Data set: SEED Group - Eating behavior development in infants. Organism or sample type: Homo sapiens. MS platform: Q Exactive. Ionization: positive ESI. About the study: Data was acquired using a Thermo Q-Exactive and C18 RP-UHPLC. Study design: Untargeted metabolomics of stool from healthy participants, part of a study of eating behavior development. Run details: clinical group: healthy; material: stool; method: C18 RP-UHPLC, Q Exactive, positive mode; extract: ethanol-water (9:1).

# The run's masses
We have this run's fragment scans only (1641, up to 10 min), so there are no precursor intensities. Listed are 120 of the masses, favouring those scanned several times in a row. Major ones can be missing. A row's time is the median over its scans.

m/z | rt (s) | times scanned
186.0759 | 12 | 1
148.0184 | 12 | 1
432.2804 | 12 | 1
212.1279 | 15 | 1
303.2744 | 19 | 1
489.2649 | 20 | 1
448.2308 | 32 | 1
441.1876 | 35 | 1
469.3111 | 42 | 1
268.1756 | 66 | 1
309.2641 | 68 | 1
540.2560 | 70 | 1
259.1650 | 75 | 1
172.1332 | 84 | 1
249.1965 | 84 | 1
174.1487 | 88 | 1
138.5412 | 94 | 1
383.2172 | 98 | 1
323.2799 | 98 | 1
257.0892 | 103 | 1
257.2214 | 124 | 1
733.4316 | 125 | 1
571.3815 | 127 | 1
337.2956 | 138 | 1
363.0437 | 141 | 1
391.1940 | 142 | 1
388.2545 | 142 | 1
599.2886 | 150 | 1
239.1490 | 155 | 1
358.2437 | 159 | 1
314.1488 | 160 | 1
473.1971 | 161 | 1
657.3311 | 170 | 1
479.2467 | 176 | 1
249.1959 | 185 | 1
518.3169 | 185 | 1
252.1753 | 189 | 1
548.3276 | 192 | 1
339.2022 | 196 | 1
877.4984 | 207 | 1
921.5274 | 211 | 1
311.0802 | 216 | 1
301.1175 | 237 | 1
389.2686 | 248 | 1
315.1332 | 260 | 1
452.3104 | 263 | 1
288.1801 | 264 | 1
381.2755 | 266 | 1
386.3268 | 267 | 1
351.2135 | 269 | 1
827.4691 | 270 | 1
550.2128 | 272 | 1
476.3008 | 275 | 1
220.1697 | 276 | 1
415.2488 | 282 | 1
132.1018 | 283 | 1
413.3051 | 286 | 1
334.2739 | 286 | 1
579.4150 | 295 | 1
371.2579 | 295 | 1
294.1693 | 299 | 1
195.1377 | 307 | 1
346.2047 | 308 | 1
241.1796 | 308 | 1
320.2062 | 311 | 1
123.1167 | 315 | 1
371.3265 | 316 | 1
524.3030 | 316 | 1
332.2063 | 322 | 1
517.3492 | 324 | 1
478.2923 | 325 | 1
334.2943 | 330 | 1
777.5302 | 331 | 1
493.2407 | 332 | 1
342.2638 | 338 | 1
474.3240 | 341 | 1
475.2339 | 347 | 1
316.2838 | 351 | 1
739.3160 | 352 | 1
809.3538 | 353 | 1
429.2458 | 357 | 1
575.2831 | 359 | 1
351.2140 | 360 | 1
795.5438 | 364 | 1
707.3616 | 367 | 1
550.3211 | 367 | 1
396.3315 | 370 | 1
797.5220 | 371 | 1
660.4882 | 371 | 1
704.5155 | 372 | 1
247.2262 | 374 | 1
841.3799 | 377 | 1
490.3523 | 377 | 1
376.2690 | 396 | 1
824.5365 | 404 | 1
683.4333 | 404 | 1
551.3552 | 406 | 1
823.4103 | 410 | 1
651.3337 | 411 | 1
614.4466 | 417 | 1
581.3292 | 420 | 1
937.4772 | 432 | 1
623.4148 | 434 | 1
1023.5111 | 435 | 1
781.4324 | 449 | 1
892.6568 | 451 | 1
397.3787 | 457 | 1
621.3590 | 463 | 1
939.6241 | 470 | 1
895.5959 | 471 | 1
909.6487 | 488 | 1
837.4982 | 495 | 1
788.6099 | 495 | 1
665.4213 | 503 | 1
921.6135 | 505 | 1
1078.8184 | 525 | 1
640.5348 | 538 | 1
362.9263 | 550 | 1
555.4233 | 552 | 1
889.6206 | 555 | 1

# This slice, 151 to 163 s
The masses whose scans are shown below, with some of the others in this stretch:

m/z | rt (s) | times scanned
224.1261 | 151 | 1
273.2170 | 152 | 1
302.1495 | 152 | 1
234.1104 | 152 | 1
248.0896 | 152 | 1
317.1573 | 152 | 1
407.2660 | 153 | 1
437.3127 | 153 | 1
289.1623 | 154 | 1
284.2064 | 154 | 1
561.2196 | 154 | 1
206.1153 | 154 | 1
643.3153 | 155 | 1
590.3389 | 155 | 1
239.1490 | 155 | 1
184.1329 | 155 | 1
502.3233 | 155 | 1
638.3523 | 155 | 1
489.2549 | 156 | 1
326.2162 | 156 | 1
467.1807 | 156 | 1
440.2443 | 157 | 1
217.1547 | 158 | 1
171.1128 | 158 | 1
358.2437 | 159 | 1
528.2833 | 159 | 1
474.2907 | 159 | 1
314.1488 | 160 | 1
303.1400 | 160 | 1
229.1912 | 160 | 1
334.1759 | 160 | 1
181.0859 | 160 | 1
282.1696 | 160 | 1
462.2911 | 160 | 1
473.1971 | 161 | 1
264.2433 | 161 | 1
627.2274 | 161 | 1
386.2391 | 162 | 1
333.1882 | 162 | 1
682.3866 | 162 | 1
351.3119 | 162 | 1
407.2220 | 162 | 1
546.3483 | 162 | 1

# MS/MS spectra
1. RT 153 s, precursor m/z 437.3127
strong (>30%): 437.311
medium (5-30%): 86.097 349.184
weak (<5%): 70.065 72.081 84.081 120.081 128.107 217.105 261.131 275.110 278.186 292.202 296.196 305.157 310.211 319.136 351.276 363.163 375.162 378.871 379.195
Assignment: Low-mass fragments fit 128.107 C7H14NO+, 120.081 C8H10N+, 86.097 C5H12N+, 84.081 C5H10N+, 72.081 C4H10N+, 70.065 C4H8N+. Often a marker: 120.081 (phenylalanine immonium), 86.097 (leucine or isoleucine immonium), 84.081 (lysine or pipecolate immonium); isomers are possible. No confident formula. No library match.

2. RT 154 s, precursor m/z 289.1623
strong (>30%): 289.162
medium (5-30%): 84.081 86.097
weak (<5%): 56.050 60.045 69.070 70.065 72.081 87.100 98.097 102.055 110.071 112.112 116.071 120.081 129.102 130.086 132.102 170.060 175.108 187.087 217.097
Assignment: Low-mass fragments fit 132.102 C6H14NO2+, 130.086 C6H12NO2+, 129.102 C6H13N2O+, 120.081 C8H10N+, 116.071 C5H10NO2+, 112.112 C7H14N+, 110.071 C5H8N3+, 102.055 C4H8NO2+, 98.097 C6H12N+, 86.097 C5H12N+, 84.081 C5H10N+, 72.081 C4H10N+, 70.065 C4H8N+, 69.070 C5H9+, 60.045 C2H6NO+, 56.050 C3H6N+. Often a marker: 86.097 (leucine or isoleucine immonium), 84.081 (lysine or pipecolate immonium), 70.065 (proline immonium); isomers are possible. No confident formula. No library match.

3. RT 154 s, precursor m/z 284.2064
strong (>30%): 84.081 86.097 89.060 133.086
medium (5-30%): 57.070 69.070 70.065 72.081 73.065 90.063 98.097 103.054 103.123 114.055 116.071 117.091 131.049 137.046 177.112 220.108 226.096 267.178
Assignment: Tentative composition C12H30NO6+.
Possible structures for C12H26O6 [M+NH4]+ (probability):
- 3,6,9,12,15-Pentaoxaheptadecan-1-ol, CCOCCOCCOCCOCCOCCO, p=21%
- other, p=79%
Assigned peaks:
- 117.091 = C6H13O2+
- 116.071 = C5H10NO2+
- 114.055 = C5H8NO2+
- 103.054 = C8H7+
- 98.097 = C6H12N+
- 89.060 = C4H9O2+
- 86.097 = C5H12N+
- 84.081 = C5H10N+
- 73.065 = C4H9O+
- 72.081 = C4H10N+
- 70.065 = C4H8N+
- 69.070 = C5H9+
- 57.070 = C4H9+

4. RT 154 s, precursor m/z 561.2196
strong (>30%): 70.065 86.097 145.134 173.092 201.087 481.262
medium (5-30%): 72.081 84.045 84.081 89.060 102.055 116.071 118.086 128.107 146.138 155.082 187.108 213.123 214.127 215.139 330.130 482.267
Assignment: Neutral losses: SO3 to 481.262. Low-mass fragments fit 173.092 C7H13N2O3+, 155.082 C7H11N2O2+, 145.134 C7H17N2O+, 118.086 C5H12NO2+, 116.071 C5H10NO2+, 102.055 C4H8NO2+, 89.060 C4H9O2+, 86.097 C5H12N+, 84.081 C5H10N+, 84.045 C4H6NO+, 72.081 C4H10N+, 70.065 C4H8N+. Often a marker: 86.097 (leucine or isoleucine immonium), 84.081 (lysine or pipecolate immonium), 70.065 (proline immonium); isomers are possible. No confident formula. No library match.

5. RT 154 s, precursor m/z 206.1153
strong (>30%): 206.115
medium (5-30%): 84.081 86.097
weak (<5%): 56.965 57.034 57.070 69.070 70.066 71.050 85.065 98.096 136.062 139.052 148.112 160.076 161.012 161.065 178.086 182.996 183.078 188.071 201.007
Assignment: Tentative composition C10H17NNaO2+. Another ion of the same compound would help confirm this.
Assigned peaks:
- 206.115 = C10H17NNaO2+ (precursor)
- 148.112 = C10H14N+
- 98.096 = C6H12N+
- 86.097 = C5H12N+
- 85.065 = C5H9O+
- 84.081 = C5H10N+
- 71.050 = C4H7O+
- 70.066 = C4H8N+
- 69.070 = C5H9+
- 57.070 = C4H9+
- 57.034 = C3H5O+

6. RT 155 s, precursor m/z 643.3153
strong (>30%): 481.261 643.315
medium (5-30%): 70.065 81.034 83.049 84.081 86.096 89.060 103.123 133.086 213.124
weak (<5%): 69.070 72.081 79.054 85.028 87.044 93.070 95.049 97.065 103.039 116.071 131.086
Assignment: Neutral losses: C6H10O5 to 481.261. Low-mass fragments fit 131.086 C10H11+, 116.071 C5H10NO2+, 103.123 C5H15N2+, 103.039 C4H7O3+, 97.065 C6H9O+, 95.049 C6H7O+, 93.070 C7H9+, 89.060 C4H9O2+, 87.044 C4H7O2+, 86.096 C5H12N+, 85.028 C4H5O2+, 84.081 C5H10N+, 83.049 C5H7O+, 81.034 C5H5O+, 79.054 C6H7+, 72.081 C4H10N+, 70.065 C4H8N+, 69.070 C5H9+. Often a marker: 89.060 (polyethylene glycol unit), 86.096 (leucine or isoleucine immonium), 84.081 (lysine or pipecolate immonium); isomers are possible. No confident formula. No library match.

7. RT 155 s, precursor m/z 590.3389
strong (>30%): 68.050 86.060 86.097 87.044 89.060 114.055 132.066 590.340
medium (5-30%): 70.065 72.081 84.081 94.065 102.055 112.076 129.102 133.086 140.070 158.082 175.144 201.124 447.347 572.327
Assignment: Low-mass fragments fit 158.082 C7H12NO3+, 132.066 C5H10NO3+, 129.102 C6H13N2O+, 114.055 C5H8NO2+, 112.076 C6H10NO+, 102.055 C4H8NO2+, 94.065 C6H8N+, 89.060 C4H9O2+, 87.044 C4H7O2+, 86.097 C5H12N+, 86.060 C4H8NO+, 84.081 C5H10N+, 72.081 C4H10N+, 70.065 C4H8N+, 68.050 C4H6N+. Often a marker: 89.060 (polyethylene glycol unit), 86.097 (leucine or isoleucine immonium), 84.081 (lysine or pipecolate immonium); isomers are possible. Formula candidates: C26H48N5O10+, score 0.43. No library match.

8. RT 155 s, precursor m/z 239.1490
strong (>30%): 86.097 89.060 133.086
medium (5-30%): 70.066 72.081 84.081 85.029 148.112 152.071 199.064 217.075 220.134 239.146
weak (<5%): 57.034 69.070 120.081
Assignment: Low-mass fragments fit 152.071 C8H10NO2+, 89.060 C4H9O2+, 86.097 C5H12N+, 84.081 C5H10N+, 72.081 C4H10N+, 70.066 C4H8N+. Often a marker: 89.060 (polyethylene glycol unit), 86.097 (leucine or isoleucine immonium), 84.081 (lysine or pipecolate immonium); isomers are possible. No confident formula. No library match.

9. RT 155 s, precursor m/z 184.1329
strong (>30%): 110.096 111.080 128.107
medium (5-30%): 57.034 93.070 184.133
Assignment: The ion is C10H18NO2+.
Assigned peaks:
- 184.133 = C10H18NO2+ (precursor)
- 128.107 = C7H14NO+
- 111.080 = C7H11O+
- 110.096 = C7H12N+
- 93.070 = C7H9+
- 57.034 = C3H5O+

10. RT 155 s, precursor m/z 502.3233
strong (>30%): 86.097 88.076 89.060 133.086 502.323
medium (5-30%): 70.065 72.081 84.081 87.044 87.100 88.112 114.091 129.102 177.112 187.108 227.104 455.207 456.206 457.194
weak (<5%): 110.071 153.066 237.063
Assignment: Tentative composition C22H48NO11+. This scan alone may not settle the call.
Assigned peaks:
- 502.323 = C22H48NO11+ (precursor)
- 177.112 = C8H17O4+
- 89.060 = C4H9O2+
- 87.044 = C4H7O2+

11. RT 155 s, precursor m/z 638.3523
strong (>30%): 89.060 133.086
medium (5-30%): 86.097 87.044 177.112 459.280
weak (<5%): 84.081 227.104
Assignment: Formula candidates: C33H52NO11+, score 0.68. If C33H52NO11+: assigned ions: 459.280 C20H43O11+, 177.112 C8H17O4+, 89.060 C4H9O2+, 87.044 C4H7O2+. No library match.

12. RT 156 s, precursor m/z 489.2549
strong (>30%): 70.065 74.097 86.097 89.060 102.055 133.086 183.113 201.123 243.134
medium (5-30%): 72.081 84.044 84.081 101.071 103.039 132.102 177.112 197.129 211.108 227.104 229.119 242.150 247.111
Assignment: Likely formula C21H36N4O9 ([M+H]+, ion C21H37N4O9+). This scan alone may not settle the call.
Assigned peaks:
- 243.134 = C11H19N2O4+
- 242.150 = C11H20N3O3+
- 229.119 = C10H17N2O4+
- 227.104 = C13H13N3O+•
- 211.108 = C10H15N2O3+
- 201.123 = C9H17N2O3+
- 197.129 = C10H17N2O2+
- 183.113 = C9H15N2O2+
- 177.112 = C8H17O4+
- 132.102 = C6H14NO2+
- 103.039 = C4H7O3+
- 102.055 = C4H8NO2+
- 101.071 = C4H9N2O+
- 89.060 = C4H9O2+
- 86.097 = C5H12N+
- 84.081 = C5H10N+
- 84.044 = C4H6NO+
- 74.097 = C4H12N+
- 72.081 = C4H10N+
- 70.065 = C4H8N+

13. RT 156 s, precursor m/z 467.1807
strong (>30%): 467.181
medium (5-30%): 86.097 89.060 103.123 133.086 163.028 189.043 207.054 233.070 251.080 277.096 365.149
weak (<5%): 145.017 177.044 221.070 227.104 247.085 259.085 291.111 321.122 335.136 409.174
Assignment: Neutral losses: C6H10O4 to 321.122. Low-mass fragments fit 103.123 C5H15N2+, 89.060 C4H9O2+, 86.097 C5H12N+. Often a marker: 89.060 (polyethylene glycol unit), 86.097 (leucine or isoleucine immonium); isomers are possible. No confident formula. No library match.

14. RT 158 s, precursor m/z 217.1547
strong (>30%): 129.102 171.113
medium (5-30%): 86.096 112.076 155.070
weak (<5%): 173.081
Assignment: Likely formula C10H20N2O3 ([M+H]+, ion C10H21N2O3+).
Possible structures for C10H20N2O3 [M+H]+ (probability):
- CCOC(=O)NCCCCCNC(C)=O (in silico), p=11%
- other, p=89%
Assigned peaks:
- 171.113 = C8H15N2O2+
- 129.102 = C6H13N2O+
- 112.076 = C6H10NO+
- 86.096 = C5H12N+

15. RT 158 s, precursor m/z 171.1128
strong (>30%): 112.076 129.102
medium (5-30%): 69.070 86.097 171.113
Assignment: The ion is C8H15N2O2+. Possibly formed in the source.
Assigned peaks:
- 171.113 = C8H15N2O2+ (precursor)
- 129.102 = C6H13N2O+
- 112.076 = C6H10NO+
- 86.097 = C5H12N+
- 69.070 = C5H9+

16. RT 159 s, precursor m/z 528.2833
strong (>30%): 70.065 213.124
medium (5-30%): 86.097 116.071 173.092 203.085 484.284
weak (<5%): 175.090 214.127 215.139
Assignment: Likely formula C24H41N5O6S ([M+H]+, ion C24H42N5O6S+).
Possible structures for C24H41N5O6S [M+H]+ (probability):
- CCC(C)C(NC(=O)C(CCSC)NC(=O)C(C)N)C(=O)N1CCCC1C(=O)N1CCCC1C(=O)O (in silico), p=7%
- CSCCC(NC(=O)C(C)N)C(=O)NC(CC(C)C)C(=O)N1CCCC1C(=O)N1CCCC1C(=O)O (in silico), p=5%
- other, p=88%
Assigned peaks:
- 215.139 = C10H19N2O3+
- 213.124 = C10H17N2O3+
- 175.090 = C7H15N2OS+
- 173.092 = C7H13N2O3+
- 116.071 = C5H10NO2+
- 86.097 = C5H12N+
- 70.065 = C4H8N+

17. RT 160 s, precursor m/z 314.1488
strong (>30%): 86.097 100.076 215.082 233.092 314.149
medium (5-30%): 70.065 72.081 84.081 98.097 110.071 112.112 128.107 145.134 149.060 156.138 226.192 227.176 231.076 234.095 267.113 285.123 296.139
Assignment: Neutral losses: H2O to 296.139. Formula candidates: C17H20N3O3+, score 0.76. If right, neutral C17H19N3O3, [M+H]+. If C17H20N3O3+: peaks explained: 296.139 C17H18N3O2+, 285.123 C16H17N2O3+, 267.113 C16H15N2O2+, 233.092 C12H13N2O3+, 231.076 C12H11N2O3+, 215.082 C12H11N2O2+, 149.060 C9H9O2+, 128.107 C7H14NO+, 112.112 C7H14N+, 110.071 C5H8N3+, 100.076 C5H10NO+, 98.097 C6H12N+, 86.097 C5H12N+, 84.081 C5H10N+, 72.081 C4H10N+, 70.065 C4H8N+. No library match.

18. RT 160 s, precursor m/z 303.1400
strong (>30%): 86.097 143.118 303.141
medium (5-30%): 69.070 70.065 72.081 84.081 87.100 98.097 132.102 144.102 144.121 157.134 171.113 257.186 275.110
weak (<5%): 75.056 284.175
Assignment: Low-mass fragments fit 98.097 C6H12N+, 86.097 C5H12N+, 84.081 C5H10N+, 72.081 C4H10N+, 70.065 C4H8N+, 69.070 C5H9+. Often a marker: 86.097 (leucine or isoleucine immonium), 84.081 (lysine or pipecolate immonium); isomers are possible. No confident formula. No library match.

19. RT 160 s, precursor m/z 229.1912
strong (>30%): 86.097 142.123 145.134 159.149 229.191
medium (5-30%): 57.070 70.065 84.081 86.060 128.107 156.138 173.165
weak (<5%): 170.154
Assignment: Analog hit: a known compound | CCC(=O)NCCCCCNC(C)=O | [M+H]+ | delta +28.0313 | +C2H4. (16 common, 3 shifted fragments) Formula C12H24N2O2, [M+H]+. The formula is firmer than the structure.
Assigned peaks:
- 229.191 = C12H25N2O2+ (precursor)
- 173.165 = C9H21N2O+
- 170.154 = C10H20NO+
- 159.149 = C8H19N2O+
- 156.138 = C9H18NO+
- 145.134 = C7H17N2O+
- 142.123 = C8H16NO+
- 128.107 = C7H14NO+
- 86.097 = C5H12N+
- 86.060 = C4H8NO+
- 84.081 = C5H10N+
- 70.065 = C4H8N+

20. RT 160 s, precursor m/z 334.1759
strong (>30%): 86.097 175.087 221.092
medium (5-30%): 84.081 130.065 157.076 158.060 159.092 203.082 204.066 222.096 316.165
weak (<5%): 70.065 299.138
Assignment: Likely formula C17H23N3O4 ([M+H]+, ion C17H24N3O4+).
Possible structures for C17H23N3O4 [M+H]+ (probability):
- CC(C)CC(N)C(=O)NC(CC1C(=O)Nc2ccccc21)C(=O)O (in silico), p=11%
- other, p=89%
Assigned peaks:
- 316.165 = C17H22N3O3+
- 299.138 = C17H19N2O3+
- 221.092 = C11H13N2O3+
- 204.066 = C11H10NO3+
- 203.082 = C11H11N2O2+
- 175.087 = C10H11N2O+
- 159.092 = C10H11N2+
- 158.060 = C10H8NO+
- 157.076 = C10H9N2+
- 130.065 = C9H8N+
- 86.097 = C5H12N+
- 84.081 = C5H10N+
- 70.065 = C4H8N+

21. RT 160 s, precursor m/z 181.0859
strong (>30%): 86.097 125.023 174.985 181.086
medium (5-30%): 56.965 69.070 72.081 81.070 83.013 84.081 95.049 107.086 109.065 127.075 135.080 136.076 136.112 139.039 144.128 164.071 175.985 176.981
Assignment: Neutral losses: C3H6 to 139.039, CH2O2 to 135.080, C4H8 to 125.023. Low-mass fragments fit 139.039 C7H7O3+, 136.076 C8H10NO+, 135.080 C9H11O+, 127.075 C7H11O2+, 125.023 C6H5O3+, 109.065 C7H9O+, 107.086 C8H11+, 95.049 C6H7O+, 83.013 C4H3O2+, 81.070 C6H9+, 72.081 C4H10N+, 69.070 C5H9+. Often a marker: 136.076 (tyrosine immonium); isomers are possible. No confident formula. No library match.

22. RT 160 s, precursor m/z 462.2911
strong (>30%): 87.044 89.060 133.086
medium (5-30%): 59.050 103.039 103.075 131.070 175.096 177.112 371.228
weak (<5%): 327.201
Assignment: [M+NH4]+ of C19H40O11; a weak lead is OCCOCCOCCOCCOCCOCCOCCOCCOCCOCO or something close to it.
Assigned peaks:
- 371.228 = C16H35O9+
- 327.201 = C14H31O8+
- 177.112 = C8H17O4+
- 175.096 = C8H15O4+
- 131.070 = C6H11O3+
- 103.075 = C5H11O2+
- 103.039 = C4H7O3+
- 89.060 = C4H9O2+
- 87.044 = C4H7O2+
- 59.050 = C3H7O+

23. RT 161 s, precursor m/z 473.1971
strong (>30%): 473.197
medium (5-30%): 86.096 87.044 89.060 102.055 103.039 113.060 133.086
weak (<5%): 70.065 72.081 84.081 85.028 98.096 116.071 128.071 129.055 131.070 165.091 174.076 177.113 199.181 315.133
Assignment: Formula candidates: C17H33N2O13+, score 0.58. If C17H33N2O13+: assigned product ions: 199.181 C11H23N2O+, 177.113 C8H17O4+, 174.076 C7H12NO4+, 165.091 C10H13O2+, 131.070 C6H11O3+, 129.055 C6H9O3+, 128.071 C6H10NO2+, 116.071 C5H10NO2+, 113.060 C6H9O2+, 103.039 C4H7O3+, 102.055 C4H8NO2+, 98.096 C6H12N+, 89.060 C4H9O2+, 87.044 C4H7O2+, 86.096 C5H12N+, 85.028 C4H5O2+, 84.081 C5H10N+, 72.081 C4H10N+, 70.065 C4H8N+. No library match.

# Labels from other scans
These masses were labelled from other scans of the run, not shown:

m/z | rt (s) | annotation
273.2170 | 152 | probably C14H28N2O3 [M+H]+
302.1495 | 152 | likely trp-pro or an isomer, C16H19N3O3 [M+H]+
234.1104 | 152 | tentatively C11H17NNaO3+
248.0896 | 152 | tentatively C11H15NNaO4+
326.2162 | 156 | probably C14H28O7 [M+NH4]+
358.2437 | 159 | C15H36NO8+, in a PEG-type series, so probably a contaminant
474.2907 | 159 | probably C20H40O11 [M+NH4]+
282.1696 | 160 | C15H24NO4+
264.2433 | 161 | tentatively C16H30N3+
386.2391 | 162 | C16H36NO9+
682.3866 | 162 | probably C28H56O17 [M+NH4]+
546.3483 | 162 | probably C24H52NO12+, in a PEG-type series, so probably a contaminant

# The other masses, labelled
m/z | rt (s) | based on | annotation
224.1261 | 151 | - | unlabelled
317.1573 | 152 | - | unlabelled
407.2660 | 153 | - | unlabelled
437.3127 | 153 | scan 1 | unlabelled
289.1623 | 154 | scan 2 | unlabelled
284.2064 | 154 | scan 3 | tentatively C12H30NO6+
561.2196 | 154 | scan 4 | unlabelled
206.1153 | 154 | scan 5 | tentatively C10H17NNaO2+
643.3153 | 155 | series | probably an ethoxylated polymer, in a series 44.026 Da apart in neutral mass
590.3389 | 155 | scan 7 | unlabelled
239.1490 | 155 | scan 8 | unlabelled
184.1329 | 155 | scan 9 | C10H18NO2+
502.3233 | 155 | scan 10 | tentatively C22H48NO11+, in a PEG-type series, so probably a contaminant
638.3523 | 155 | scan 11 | unlabelled
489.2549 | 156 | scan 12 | probably C21H36N4O9 [M+H]+
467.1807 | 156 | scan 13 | unlabelled
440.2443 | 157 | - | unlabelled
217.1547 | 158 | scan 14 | probably C10H20N2O3 [M+H]+
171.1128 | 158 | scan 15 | C8H15N2O2+
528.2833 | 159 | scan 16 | probably C24H41N5O6S [M+H]+
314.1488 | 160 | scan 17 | unlabelled
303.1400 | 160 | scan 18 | unlabelled
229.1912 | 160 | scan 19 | probably C12H24N2O2 [M+H]+
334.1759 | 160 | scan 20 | probably C17H23N3O4 [M+H]+
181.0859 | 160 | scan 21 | unlabelled
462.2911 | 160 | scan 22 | tentatively OCCOCCOCCOCCOCCOCCOCCOCCOCCOCO or an isomer, C19H40O11 [M+NH4]+, usually a lab contaminant
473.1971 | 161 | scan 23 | unlabelled
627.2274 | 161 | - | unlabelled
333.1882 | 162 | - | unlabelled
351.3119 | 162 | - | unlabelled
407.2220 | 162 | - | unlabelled